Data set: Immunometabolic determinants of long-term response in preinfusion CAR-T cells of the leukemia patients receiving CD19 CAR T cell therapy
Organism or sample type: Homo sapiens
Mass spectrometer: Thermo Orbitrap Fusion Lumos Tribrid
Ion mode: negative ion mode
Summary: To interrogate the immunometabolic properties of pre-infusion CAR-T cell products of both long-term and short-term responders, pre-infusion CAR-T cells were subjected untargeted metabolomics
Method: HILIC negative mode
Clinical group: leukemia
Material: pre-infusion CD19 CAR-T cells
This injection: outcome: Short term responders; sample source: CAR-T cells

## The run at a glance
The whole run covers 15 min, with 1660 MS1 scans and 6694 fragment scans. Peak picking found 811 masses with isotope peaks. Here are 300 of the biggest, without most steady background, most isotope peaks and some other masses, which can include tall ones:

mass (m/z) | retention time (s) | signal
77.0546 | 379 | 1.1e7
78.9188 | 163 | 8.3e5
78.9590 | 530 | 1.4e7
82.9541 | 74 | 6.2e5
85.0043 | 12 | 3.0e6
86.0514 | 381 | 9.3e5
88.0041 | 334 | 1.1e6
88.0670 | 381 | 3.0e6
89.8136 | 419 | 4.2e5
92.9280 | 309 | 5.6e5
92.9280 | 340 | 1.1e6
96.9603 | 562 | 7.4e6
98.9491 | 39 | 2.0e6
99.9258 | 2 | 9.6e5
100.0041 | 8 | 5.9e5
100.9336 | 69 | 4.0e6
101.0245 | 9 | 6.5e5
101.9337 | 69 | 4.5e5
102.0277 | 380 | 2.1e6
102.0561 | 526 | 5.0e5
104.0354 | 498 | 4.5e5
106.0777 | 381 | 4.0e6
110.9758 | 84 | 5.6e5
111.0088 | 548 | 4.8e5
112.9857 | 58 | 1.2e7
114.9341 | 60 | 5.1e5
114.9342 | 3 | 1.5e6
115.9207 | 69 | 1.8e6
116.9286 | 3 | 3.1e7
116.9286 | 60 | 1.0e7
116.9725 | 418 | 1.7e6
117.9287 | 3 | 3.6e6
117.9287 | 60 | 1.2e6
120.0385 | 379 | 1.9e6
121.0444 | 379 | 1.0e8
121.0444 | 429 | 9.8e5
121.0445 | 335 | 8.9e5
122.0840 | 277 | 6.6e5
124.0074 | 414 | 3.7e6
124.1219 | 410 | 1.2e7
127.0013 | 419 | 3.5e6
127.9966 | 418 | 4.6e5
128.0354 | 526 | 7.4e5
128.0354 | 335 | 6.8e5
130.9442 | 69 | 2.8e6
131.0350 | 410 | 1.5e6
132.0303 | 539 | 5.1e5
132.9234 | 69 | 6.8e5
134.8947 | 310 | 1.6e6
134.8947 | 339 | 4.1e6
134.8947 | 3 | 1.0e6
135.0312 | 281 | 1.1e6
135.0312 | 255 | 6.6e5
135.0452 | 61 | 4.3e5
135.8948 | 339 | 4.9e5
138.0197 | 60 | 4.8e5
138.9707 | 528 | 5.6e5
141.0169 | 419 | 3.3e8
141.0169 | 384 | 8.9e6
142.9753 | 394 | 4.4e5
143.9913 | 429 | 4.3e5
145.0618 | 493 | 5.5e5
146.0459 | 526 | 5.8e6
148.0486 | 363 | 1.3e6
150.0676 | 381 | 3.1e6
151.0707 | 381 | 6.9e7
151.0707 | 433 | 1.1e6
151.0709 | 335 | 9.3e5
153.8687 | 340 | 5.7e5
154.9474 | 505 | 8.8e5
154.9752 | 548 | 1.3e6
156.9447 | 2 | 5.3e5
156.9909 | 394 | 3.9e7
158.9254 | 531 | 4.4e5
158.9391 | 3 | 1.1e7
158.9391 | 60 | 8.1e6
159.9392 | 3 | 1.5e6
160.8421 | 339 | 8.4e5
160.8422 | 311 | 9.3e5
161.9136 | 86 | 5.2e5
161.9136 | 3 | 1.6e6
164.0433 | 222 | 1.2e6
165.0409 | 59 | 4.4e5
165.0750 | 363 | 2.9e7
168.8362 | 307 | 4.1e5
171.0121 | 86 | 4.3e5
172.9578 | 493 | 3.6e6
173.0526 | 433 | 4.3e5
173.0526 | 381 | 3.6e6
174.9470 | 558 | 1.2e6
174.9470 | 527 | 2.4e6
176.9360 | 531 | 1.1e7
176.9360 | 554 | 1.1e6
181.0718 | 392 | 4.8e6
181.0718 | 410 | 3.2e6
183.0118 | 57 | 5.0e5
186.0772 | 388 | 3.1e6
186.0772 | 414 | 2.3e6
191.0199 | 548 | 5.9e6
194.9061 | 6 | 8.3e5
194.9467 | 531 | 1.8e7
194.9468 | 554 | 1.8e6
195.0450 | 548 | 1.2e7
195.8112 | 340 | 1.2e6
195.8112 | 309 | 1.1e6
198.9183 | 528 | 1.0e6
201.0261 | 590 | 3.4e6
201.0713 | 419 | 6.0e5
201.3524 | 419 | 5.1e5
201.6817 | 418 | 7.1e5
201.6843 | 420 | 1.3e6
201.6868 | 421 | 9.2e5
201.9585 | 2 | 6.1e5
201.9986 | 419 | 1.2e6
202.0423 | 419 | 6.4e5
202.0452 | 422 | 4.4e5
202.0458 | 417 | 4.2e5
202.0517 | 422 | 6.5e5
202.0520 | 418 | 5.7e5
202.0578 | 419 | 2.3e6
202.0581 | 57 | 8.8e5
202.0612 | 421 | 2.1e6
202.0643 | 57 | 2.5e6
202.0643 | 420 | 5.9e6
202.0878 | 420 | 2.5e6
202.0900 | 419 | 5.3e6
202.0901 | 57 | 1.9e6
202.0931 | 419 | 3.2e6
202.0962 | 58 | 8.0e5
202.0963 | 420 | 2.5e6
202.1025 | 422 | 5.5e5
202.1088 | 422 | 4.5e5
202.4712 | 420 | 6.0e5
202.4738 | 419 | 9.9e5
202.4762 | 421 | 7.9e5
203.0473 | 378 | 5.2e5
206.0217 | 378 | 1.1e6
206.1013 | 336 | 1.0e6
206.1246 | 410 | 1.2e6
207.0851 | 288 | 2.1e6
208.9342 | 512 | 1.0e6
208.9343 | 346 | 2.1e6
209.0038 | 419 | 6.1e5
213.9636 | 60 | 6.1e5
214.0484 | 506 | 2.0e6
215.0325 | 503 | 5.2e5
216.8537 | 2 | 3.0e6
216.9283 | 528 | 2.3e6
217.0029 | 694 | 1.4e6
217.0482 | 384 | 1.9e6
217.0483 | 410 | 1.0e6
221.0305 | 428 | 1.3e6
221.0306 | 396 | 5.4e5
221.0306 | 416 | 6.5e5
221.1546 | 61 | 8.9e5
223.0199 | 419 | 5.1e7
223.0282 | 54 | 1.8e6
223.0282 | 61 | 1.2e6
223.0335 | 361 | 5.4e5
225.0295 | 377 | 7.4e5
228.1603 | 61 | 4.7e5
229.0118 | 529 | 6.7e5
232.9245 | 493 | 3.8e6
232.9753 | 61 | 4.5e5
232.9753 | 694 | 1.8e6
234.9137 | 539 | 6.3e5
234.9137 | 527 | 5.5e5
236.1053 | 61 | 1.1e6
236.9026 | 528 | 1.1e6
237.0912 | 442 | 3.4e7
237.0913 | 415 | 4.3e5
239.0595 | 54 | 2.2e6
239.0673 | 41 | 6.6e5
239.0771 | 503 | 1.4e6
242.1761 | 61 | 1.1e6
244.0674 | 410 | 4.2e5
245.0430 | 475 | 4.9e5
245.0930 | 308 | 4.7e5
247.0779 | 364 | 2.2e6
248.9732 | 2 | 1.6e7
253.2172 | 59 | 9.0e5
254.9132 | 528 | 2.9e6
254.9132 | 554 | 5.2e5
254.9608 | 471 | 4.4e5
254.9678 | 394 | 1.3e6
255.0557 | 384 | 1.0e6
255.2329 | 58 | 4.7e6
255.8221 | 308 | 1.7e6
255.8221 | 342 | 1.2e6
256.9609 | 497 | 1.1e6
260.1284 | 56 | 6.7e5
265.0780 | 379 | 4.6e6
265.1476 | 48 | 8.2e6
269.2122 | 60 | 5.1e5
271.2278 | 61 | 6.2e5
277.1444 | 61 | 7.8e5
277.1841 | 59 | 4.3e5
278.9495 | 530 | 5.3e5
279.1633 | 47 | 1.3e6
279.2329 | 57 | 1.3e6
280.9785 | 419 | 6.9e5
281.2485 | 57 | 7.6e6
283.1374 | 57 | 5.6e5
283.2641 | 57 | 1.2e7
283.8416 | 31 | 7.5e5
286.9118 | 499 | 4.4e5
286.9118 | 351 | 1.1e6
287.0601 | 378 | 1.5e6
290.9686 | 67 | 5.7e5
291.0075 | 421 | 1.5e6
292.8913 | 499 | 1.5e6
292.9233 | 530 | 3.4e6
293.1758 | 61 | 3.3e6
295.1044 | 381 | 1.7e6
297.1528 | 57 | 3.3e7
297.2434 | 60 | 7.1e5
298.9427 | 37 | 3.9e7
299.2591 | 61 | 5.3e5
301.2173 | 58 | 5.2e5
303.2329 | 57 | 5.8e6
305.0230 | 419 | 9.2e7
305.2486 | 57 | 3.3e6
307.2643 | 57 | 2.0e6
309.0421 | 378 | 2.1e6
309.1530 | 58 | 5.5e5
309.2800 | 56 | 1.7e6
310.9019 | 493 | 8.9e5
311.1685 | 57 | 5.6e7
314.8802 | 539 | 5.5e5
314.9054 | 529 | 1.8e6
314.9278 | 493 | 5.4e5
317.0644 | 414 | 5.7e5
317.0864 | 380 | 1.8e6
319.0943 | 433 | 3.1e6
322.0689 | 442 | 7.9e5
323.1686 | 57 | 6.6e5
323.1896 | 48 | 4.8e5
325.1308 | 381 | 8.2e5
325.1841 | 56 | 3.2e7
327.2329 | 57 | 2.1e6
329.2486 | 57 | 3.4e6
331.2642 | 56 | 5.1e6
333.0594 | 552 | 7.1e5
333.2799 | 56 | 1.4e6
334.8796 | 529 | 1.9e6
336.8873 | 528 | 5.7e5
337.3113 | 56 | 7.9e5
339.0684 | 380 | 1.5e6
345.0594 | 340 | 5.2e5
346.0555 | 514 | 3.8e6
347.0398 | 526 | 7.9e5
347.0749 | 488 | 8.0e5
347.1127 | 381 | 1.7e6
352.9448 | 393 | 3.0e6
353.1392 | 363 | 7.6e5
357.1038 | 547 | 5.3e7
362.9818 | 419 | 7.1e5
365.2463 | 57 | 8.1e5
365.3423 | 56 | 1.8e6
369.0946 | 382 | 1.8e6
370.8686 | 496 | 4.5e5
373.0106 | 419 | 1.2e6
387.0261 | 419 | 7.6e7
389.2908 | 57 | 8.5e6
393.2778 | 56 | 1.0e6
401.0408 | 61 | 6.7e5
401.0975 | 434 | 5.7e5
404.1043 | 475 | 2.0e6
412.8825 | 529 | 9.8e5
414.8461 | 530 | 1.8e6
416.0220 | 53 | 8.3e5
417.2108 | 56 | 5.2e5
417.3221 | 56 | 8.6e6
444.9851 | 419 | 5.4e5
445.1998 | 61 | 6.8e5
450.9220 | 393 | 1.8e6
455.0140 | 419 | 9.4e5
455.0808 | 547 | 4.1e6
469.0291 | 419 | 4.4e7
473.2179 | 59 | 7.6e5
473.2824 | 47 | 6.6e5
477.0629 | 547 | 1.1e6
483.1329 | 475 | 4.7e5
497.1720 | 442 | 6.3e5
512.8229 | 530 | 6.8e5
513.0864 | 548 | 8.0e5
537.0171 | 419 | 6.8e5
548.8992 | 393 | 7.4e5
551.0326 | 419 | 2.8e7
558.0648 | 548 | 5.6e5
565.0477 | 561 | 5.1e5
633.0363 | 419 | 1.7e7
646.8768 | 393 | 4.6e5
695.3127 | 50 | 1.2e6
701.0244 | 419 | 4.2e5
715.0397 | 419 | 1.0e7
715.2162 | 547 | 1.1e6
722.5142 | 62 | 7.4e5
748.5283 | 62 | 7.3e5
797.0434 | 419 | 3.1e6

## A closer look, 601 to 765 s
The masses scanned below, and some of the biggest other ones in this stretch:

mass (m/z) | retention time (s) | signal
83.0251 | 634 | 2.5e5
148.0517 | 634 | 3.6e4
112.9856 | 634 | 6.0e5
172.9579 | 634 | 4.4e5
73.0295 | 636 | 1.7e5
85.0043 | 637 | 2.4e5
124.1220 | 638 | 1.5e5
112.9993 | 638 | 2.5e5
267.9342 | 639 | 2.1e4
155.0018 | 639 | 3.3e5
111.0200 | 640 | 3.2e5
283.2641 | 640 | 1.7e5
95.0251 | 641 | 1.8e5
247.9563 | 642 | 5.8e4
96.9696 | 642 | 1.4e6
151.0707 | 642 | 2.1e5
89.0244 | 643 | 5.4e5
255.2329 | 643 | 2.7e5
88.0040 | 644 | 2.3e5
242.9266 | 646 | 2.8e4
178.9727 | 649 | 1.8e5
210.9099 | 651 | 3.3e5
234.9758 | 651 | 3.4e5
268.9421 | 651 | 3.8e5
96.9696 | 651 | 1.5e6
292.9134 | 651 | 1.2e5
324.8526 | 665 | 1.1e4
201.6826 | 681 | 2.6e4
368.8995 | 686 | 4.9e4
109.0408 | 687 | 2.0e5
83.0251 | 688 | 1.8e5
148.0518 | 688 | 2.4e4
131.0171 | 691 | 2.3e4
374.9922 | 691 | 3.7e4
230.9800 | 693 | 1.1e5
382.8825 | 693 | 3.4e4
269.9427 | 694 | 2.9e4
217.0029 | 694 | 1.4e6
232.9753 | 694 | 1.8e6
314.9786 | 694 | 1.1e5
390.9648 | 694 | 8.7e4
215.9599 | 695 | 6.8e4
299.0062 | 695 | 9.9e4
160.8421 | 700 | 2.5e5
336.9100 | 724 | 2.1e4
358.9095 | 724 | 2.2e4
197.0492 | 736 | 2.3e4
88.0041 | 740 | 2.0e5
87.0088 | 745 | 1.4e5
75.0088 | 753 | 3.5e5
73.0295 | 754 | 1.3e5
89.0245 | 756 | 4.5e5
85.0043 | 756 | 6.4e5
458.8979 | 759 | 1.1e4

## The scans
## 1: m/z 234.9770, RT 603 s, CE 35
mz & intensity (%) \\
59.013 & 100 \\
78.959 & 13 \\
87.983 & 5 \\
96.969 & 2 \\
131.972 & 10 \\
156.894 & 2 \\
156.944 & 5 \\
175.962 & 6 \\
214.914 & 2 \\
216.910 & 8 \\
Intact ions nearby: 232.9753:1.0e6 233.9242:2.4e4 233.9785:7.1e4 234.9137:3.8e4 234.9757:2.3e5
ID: Tentative formulas, best first: C3H9O8P2- 0.13. Low-mass fragments fit 59.013 C2H3O2-.

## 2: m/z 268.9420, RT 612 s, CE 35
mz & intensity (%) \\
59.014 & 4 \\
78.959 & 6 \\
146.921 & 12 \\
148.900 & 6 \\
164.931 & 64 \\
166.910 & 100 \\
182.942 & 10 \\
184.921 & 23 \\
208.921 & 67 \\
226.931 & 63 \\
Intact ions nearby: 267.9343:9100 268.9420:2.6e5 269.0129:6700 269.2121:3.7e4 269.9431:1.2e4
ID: Reads as inorganic or metal-containing ion.

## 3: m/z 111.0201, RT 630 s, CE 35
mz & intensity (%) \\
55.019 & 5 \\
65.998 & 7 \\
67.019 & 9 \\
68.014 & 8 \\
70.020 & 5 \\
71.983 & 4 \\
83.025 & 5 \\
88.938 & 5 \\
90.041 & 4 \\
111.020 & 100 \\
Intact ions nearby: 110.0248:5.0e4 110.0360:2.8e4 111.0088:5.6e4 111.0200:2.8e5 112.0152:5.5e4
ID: The ion is C4H3N2O2-.

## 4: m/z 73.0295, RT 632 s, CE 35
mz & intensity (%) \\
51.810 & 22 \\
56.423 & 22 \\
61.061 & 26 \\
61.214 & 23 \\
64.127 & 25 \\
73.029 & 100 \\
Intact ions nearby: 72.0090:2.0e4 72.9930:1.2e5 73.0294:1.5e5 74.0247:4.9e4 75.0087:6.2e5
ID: The ion is C3H5O2-. May be an in-source fragment.

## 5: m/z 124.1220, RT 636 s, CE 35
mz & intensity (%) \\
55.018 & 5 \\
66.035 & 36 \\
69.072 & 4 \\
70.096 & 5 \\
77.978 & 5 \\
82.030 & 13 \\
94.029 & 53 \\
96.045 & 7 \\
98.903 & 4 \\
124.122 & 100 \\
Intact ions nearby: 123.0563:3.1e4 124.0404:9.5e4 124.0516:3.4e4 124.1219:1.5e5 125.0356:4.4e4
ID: Not annotated. The spectrum may be mixed.

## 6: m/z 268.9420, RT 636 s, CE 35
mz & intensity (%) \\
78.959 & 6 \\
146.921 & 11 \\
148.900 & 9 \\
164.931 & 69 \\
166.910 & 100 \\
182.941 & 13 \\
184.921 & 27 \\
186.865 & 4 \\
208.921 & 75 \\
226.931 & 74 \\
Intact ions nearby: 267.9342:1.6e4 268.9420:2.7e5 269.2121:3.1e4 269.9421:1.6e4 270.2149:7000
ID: Reads as inorganic or metal-containing ion.

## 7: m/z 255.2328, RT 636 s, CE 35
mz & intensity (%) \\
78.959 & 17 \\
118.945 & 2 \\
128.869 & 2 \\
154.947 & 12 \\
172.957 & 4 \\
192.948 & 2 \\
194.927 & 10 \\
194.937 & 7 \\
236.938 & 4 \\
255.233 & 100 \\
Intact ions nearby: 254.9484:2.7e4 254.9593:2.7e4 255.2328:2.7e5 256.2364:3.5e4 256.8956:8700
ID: The ion is C16H31O2-.

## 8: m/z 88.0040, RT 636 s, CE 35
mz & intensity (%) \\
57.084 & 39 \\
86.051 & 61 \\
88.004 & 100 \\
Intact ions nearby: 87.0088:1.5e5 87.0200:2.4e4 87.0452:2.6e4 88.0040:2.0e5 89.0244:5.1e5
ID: The ion is C2H2NO3-. This scan alone may not settle the call.

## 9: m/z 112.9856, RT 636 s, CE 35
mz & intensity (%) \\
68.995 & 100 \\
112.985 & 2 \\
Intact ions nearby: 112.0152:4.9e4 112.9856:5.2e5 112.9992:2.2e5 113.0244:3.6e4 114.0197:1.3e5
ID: [M-H]- of C2HF3O2, probably Trifluoroacetic acid, O=C(O)C(F)(F)F. This scan alone may not settle the call.
Peak formulas, by exact mass: 112.985: C2F3O2- (precursor); 68.995: CF3- (CO2 lost)
Possible structures for C2HF3O2 [M-H]- (probability): Trifluoroacetic acid, O=C(O)C(F)(F)F: 0.77; not listed: 0.23

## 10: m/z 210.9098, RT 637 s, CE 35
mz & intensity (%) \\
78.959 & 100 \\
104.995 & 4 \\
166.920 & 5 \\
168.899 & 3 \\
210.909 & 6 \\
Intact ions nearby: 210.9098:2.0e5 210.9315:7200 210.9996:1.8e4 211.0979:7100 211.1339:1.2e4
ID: Reads as inorganic or metal-containing ion.

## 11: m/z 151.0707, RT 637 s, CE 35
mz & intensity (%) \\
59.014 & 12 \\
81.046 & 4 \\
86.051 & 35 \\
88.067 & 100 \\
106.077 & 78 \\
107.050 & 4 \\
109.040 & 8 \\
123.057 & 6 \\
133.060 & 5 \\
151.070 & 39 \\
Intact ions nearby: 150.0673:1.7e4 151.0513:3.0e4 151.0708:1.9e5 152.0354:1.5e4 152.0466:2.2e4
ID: Low-mass fragments fit 59.014 C2H3O2-.

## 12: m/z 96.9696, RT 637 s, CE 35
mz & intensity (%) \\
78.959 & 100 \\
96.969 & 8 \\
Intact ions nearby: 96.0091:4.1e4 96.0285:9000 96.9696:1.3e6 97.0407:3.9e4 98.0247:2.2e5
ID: Best ion formula, uncertain: CH2ClO3-. Another ion of the same compound would help confirm this.
Peak formulas, by exact mass: 96.969: CH2ClO3- (precursor); 78.959: CClO2- (H2O lost)

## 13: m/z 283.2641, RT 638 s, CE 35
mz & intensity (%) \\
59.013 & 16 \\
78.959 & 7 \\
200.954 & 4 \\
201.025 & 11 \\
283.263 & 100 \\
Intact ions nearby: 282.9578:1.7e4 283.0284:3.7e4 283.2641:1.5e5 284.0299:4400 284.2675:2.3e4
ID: The ion is C18H35O2-.

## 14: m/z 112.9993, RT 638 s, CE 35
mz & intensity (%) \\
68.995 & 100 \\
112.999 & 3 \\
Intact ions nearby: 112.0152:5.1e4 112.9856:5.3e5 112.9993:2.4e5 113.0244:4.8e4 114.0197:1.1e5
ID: Best ion formula, uncertain: C3HN2O3-. This scan alone may not settle the call. Some main peaks are unassigned, so the spectrum may be mixed. The spectrum may be mixed.

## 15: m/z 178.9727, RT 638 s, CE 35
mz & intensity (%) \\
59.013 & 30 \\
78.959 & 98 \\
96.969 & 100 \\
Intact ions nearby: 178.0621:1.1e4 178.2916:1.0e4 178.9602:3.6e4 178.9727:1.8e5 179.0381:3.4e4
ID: Reads as salt cluster ion (C2H5O6PNa-).

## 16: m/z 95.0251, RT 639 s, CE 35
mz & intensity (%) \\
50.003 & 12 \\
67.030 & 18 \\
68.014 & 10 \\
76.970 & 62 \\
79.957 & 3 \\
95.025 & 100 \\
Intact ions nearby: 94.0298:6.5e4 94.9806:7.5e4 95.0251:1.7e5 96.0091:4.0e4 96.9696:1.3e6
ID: Likely formula C4H4N2O ([M-H]-, ion C4H3N2O-).

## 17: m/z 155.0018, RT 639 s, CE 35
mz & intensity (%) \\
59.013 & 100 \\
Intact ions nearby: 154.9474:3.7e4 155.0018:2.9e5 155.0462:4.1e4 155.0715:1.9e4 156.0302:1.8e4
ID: Best ion formula, uncertain: C3H7O5S-. This spectrum alone may not be enough to confirm it.
Peak formulas, by exact mass: 59.013: C2H3O2- (CH4O3S lost)
Possible structures for C3H8O5S [M-H]- (probability): LLQ, O=S(=O)(O)CC(O)CO: 0.45; 2,2-dihydroxypropane-1-sulfonic acid, CC(O)(O)CS(=O)(=O)O: 0.03; not listed: 0.52

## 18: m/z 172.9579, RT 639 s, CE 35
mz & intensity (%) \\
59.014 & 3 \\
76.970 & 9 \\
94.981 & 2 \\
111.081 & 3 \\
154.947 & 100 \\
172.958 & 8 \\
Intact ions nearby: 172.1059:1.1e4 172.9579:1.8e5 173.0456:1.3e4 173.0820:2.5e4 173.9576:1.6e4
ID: Reads as inorganic or metal-containing ion.

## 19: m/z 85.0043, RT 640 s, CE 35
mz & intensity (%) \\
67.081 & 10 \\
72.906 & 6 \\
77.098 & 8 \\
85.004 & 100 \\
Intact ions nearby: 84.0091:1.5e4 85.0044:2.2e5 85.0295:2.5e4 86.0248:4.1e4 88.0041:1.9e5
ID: Best ion formula, uncertain: C2HN2O2-.

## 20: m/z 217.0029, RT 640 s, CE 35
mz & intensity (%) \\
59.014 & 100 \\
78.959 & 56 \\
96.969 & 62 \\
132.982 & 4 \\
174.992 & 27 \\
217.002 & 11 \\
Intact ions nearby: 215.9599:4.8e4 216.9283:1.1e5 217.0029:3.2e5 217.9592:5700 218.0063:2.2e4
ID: Tentative formulas, best first: C4H11O6P2- 0.43. Neutral losses: C2H2O to 174.992. Low-mass fragments fit 59.014 C2H3O2-.

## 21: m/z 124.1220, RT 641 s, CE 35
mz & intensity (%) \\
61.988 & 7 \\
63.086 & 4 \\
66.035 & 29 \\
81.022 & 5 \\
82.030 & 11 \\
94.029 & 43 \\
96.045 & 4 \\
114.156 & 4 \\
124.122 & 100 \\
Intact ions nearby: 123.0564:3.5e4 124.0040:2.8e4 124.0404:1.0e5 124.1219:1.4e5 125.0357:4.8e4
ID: Unassigned. The spectrum may be mixed.

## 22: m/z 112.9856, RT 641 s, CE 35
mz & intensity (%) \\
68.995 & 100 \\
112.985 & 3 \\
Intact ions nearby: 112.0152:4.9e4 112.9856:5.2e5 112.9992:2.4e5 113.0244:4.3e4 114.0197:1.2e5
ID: [M-H]- of C2HF3O2, probably Trifluoroacetic acid, O=C(O)C(F)(F)F. This scan alone may not settle the call.
Peak formulas, by exact mass: 112.985: C2F3O2- (precursor); 68.995: CF3- (CO2 lost)
Possible structures for C2HF3O2 [M-H]- (probability): Trifluoroacetic acid, O=C(O)C(F)(F)F: 0.77; not listed: 0.23

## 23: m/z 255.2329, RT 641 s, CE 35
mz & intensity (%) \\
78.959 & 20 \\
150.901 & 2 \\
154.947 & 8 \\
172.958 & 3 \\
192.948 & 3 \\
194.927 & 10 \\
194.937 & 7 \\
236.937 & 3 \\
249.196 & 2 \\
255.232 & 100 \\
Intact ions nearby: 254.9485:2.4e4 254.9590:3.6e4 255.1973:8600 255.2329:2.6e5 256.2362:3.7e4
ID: The ion is C16H31O2-.

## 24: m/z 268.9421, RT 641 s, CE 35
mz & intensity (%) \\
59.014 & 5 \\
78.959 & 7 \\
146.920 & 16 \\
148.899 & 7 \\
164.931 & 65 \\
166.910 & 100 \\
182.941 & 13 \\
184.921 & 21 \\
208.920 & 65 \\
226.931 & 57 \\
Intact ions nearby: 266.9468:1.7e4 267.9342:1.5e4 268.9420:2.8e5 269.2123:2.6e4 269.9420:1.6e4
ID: Reads as inorganic or metal-containing ion.

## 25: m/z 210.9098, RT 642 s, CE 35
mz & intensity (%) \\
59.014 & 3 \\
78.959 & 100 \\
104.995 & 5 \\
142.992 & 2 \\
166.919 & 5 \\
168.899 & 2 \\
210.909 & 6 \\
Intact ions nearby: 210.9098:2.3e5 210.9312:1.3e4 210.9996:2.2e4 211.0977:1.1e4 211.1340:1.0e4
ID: Reads as inorganic or metal-containing ion.

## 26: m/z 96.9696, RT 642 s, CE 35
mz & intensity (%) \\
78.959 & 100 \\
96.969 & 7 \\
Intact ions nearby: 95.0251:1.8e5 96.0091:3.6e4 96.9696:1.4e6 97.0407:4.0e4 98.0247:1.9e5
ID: Best ion formula, uncertain: CH2ClO3-. Another ion of the same compound would help confirm this.
Peak formulas, by exact mass: 96.969: CH2ClO3- (precursor); 78.959: CClO2- (H2O lost)

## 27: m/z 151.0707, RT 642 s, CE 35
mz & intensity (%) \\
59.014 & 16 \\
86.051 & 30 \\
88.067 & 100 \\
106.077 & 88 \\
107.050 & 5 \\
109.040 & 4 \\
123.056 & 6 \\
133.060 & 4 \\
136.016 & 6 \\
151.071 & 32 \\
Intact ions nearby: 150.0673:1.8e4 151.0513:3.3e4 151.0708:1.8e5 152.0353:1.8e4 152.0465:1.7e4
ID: Low-mass fragments fit 59.014 C2H3O2-.

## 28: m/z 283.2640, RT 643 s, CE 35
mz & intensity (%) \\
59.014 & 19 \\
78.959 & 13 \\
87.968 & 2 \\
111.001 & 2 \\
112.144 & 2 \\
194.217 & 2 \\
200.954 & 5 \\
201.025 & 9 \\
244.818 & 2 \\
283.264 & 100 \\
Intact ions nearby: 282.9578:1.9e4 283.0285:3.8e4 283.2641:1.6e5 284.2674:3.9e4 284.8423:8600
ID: Tentatively stearic acid, CCCCCCCCCCCCCCCCCC(=O)O or a related isomer (C18H36O2, [M-H]-).

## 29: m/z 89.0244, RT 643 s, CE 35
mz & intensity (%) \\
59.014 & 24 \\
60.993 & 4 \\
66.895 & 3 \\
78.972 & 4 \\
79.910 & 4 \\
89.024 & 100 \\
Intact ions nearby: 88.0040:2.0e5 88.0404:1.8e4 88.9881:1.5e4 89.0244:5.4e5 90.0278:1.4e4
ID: Likely formula C3H6O3 ([M-H]-, ion C3H5O3-).
Peak formulas, by exact mass: 89.024: C3H5O3- (precursor); 60.993: CHO3- (C2H4 lost); 59.014: C2H3O2- (CH2O lost)

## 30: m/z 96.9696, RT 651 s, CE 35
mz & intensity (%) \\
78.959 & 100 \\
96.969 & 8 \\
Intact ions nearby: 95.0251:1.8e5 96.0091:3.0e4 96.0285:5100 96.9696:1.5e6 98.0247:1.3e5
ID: Best ion formula, uncertain: CH2ClO3-. Another ion of the same compound would help confirm this.
Peak formulas, by exact mass: 96.969: CH2ClO3- (precursor); 78.959: CClO2- (H2O lost)

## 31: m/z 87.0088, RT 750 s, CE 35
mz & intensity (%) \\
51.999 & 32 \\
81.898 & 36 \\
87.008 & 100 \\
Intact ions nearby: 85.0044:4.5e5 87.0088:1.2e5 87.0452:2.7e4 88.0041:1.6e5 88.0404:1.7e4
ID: The ion is C3H3O3-. This scan alone may not settle the call.

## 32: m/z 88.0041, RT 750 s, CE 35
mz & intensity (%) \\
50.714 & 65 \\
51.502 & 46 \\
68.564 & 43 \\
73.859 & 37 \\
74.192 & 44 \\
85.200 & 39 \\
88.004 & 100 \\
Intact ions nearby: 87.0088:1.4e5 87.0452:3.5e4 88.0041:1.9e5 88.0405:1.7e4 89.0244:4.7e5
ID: Best ion formula, uncertain: C2H2NO3-. This scan alone may not settle the call. Some main peaks are unassigned, so the spectrum may be mixed.

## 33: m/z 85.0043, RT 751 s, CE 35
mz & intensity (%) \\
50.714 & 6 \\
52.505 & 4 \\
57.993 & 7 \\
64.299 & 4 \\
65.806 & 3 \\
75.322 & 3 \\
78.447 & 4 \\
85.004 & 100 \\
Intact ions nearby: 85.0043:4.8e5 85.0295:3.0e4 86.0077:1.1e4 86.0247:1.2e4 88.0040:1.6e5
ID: The ion is C2HN2O2-. This scan alone may not settle the call.

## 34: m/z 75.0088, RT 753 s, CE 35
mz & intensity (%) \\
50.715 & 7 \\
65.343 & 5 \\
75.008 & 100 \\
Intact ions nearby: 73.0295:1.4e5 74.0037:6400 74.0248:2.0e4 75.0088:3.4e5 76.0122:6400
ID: The ion is C2H3O3-. This scan alone may not settle the call.

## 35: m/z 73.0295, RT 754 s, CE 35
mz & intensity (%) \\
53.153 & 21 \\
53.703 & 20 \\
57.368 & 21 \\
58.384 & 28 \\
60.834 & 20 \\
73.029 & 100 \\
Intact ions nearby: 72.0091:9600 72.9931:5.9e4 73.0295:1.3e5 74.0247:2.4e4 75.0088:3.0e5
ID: The ion is C3H5O2-. May be an in-source fragment.

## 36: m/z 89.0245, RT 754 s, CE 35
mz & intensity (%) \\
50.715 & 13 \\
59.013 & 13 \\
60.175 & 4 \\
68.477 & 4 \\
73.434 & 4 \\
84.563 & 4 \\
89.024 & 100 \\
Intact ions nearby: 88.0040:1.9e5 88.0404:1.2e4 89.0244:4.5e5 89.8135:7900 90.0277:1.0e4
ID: The ion is C3H5O3-. This scan alone may not settle the call.

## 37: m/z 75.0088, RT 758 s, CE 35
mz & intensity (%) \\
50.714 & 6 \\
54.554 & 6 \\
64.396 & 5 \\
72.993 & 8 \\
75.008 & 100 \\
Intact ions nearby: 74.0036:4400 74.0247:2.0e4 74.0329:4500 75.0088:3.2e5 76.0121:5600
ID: The ion is C2H3O3-. This scan alone may not settle the call.

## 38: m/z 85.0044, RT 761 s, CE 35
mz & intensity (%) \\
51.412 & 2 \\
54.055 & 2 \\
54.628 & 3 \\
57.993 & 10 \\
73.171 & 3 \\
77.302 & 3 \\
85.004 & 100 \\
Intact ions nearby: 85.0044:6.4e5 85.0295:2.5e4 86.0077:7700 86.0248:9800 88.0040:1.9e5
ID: Likely formula C2H2N2O2 ([M-H]-, ion C2HN2O2-).

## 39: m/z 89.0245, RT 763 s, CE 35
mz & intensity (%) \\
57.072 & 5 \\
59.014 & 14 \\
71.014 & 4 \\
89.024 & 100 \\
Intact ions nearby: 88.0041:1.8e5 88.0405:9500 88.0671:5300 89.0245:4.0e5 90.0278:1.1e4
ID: Likely formula C3H6O3 ([M-H]-, ion C3H5O3-).
Peak formulas, by exact mass: 89.024: C3H5O3- (precursor); 71.014: C3H3O2- (H2O lost); 59.014: C2H3O2- (CH2O lost)
Possible structures for C3H6O3 [M-H]- (probability): cyclopropane-1,1,2-triol, OC1CC1(O)O: 0.26; Dihydroxyacetone, O=C(CO)CO: 0.11; 3-hydroxypropionic acid, O=C(O)CCO: 0.10; not listed: 0.53

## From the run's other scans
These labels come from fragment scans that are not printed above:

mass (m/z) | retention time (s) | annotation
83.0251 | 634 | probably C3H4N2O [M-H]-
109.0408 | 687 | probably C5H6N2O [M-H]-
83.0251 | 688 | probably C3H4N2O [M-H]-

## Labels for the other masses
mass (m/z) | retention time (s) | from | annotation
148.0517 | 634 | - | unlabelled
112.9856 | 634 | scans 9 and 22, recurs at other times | likely Trifluoroacetic acid, C2HF3O2 [M-H]-, usually a lab contaminant (perhaps background, or a peak's tail)
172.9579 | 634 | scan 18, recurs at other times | probably an inorganic or metal-containing ion (perhaps background, or a peak's tail)
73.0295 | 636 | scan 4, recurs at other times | probably C3H5O2- (perhaps background, or a peak's tail)
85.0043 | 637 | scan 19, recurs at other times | tentatively C2HN2O2- (perhaps background, or a peak's tail)
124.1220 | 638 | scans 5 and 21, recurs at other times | unlabelled (perhaps background, or a peak's tail)
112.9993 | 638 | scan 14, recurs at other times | tentatively C3HN2O3- (the spectrum may be mixed) (perhaps background, or a peak's tail)
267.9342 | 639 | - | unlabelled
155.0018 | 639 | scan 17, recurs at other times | tentatively C3H7O5S- (perhaps background, or a peak's tail)
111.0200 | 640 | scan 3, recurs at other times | probably C4H3N2O2- (perhaps background, or a peak's tail)
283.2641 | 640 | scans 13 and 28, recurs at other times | tentatively stearic acid or an isomer, C18H36O2 [M-H]- (perhaps background, or a peak's tail)
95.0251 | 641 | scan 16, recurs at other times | probably C4H4N2O [M-H]- (perhaps background, or a peak's tail)
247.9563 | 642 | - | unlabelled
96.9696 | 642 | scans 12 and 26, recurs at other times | tentatively CH2ClO3- (perhaps background, or a peak's tail)
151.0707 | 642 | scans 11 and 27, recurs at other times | unlabelled (perhaps background, or a peak's tail)
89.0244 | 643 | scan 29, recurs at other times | probably C3H6O3 [M-H]- (perhaps background, or a peak's tail)
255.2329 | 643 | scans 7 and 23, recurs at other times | probably C16H31O2- (perhaps background, or a peak's tail)
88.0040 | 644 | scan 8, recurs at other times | probably C2H2NO3- (perhaps background, or a peak's tail)
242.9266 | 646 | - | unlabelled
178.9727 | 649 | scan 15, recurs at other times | probably a salt cluster ion (perhaps background, or a peak's tail)
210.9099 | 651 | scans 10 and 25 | probably an inorganic or metal-containing ion
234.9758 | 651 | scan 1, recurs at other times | unlabelled (perhaps background, or a peak's tail)
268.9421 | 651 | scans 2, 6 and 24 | probably an inorganic or metal-containing ion
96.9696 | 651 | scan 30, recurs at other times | tentatively CH2ClO3- (perhaps background, or a peak's tail)
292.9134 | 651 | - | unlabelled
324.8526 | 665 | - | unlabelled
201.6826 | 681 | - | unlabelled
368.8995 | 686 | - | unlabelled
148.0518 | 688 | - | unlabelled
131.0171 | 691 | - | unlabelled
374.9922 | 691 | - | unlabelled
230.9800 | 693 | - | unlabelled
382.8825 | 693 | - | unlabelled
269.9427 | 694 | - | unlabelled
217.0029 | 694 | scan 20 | unlabelled
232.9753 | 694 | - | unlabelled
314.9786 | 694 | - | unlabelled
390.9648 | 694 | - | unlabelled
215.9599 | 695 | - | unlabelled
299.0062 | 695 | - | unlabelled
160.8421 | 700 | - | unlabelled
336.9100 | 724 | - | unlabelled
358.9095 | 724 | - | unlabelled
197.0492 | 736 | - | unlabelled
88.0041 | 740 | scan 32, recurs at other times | tentatively C2H2NO3- (the spectrum may be mixed) (perhaps background, or a peak's tail)
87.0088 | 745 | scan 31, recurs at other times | probably C3H3O3- (perhaps background, or a peak's tail)
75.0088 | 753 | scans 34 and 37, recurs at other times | probably C2H3O3- (perhaps background, or a peak's tail)
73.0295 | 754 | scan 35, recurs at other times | probably C3H5O2- (perhaps background, or a peak's tail)
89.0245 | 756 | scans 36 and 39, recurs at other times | probably C3H6O3 [M-H]- (perhaps background, or a peak's tail)
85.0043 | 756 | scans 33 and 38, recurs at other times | probably C2H2N2O2 [M-H]- (perhaps background, or a peak's tail)
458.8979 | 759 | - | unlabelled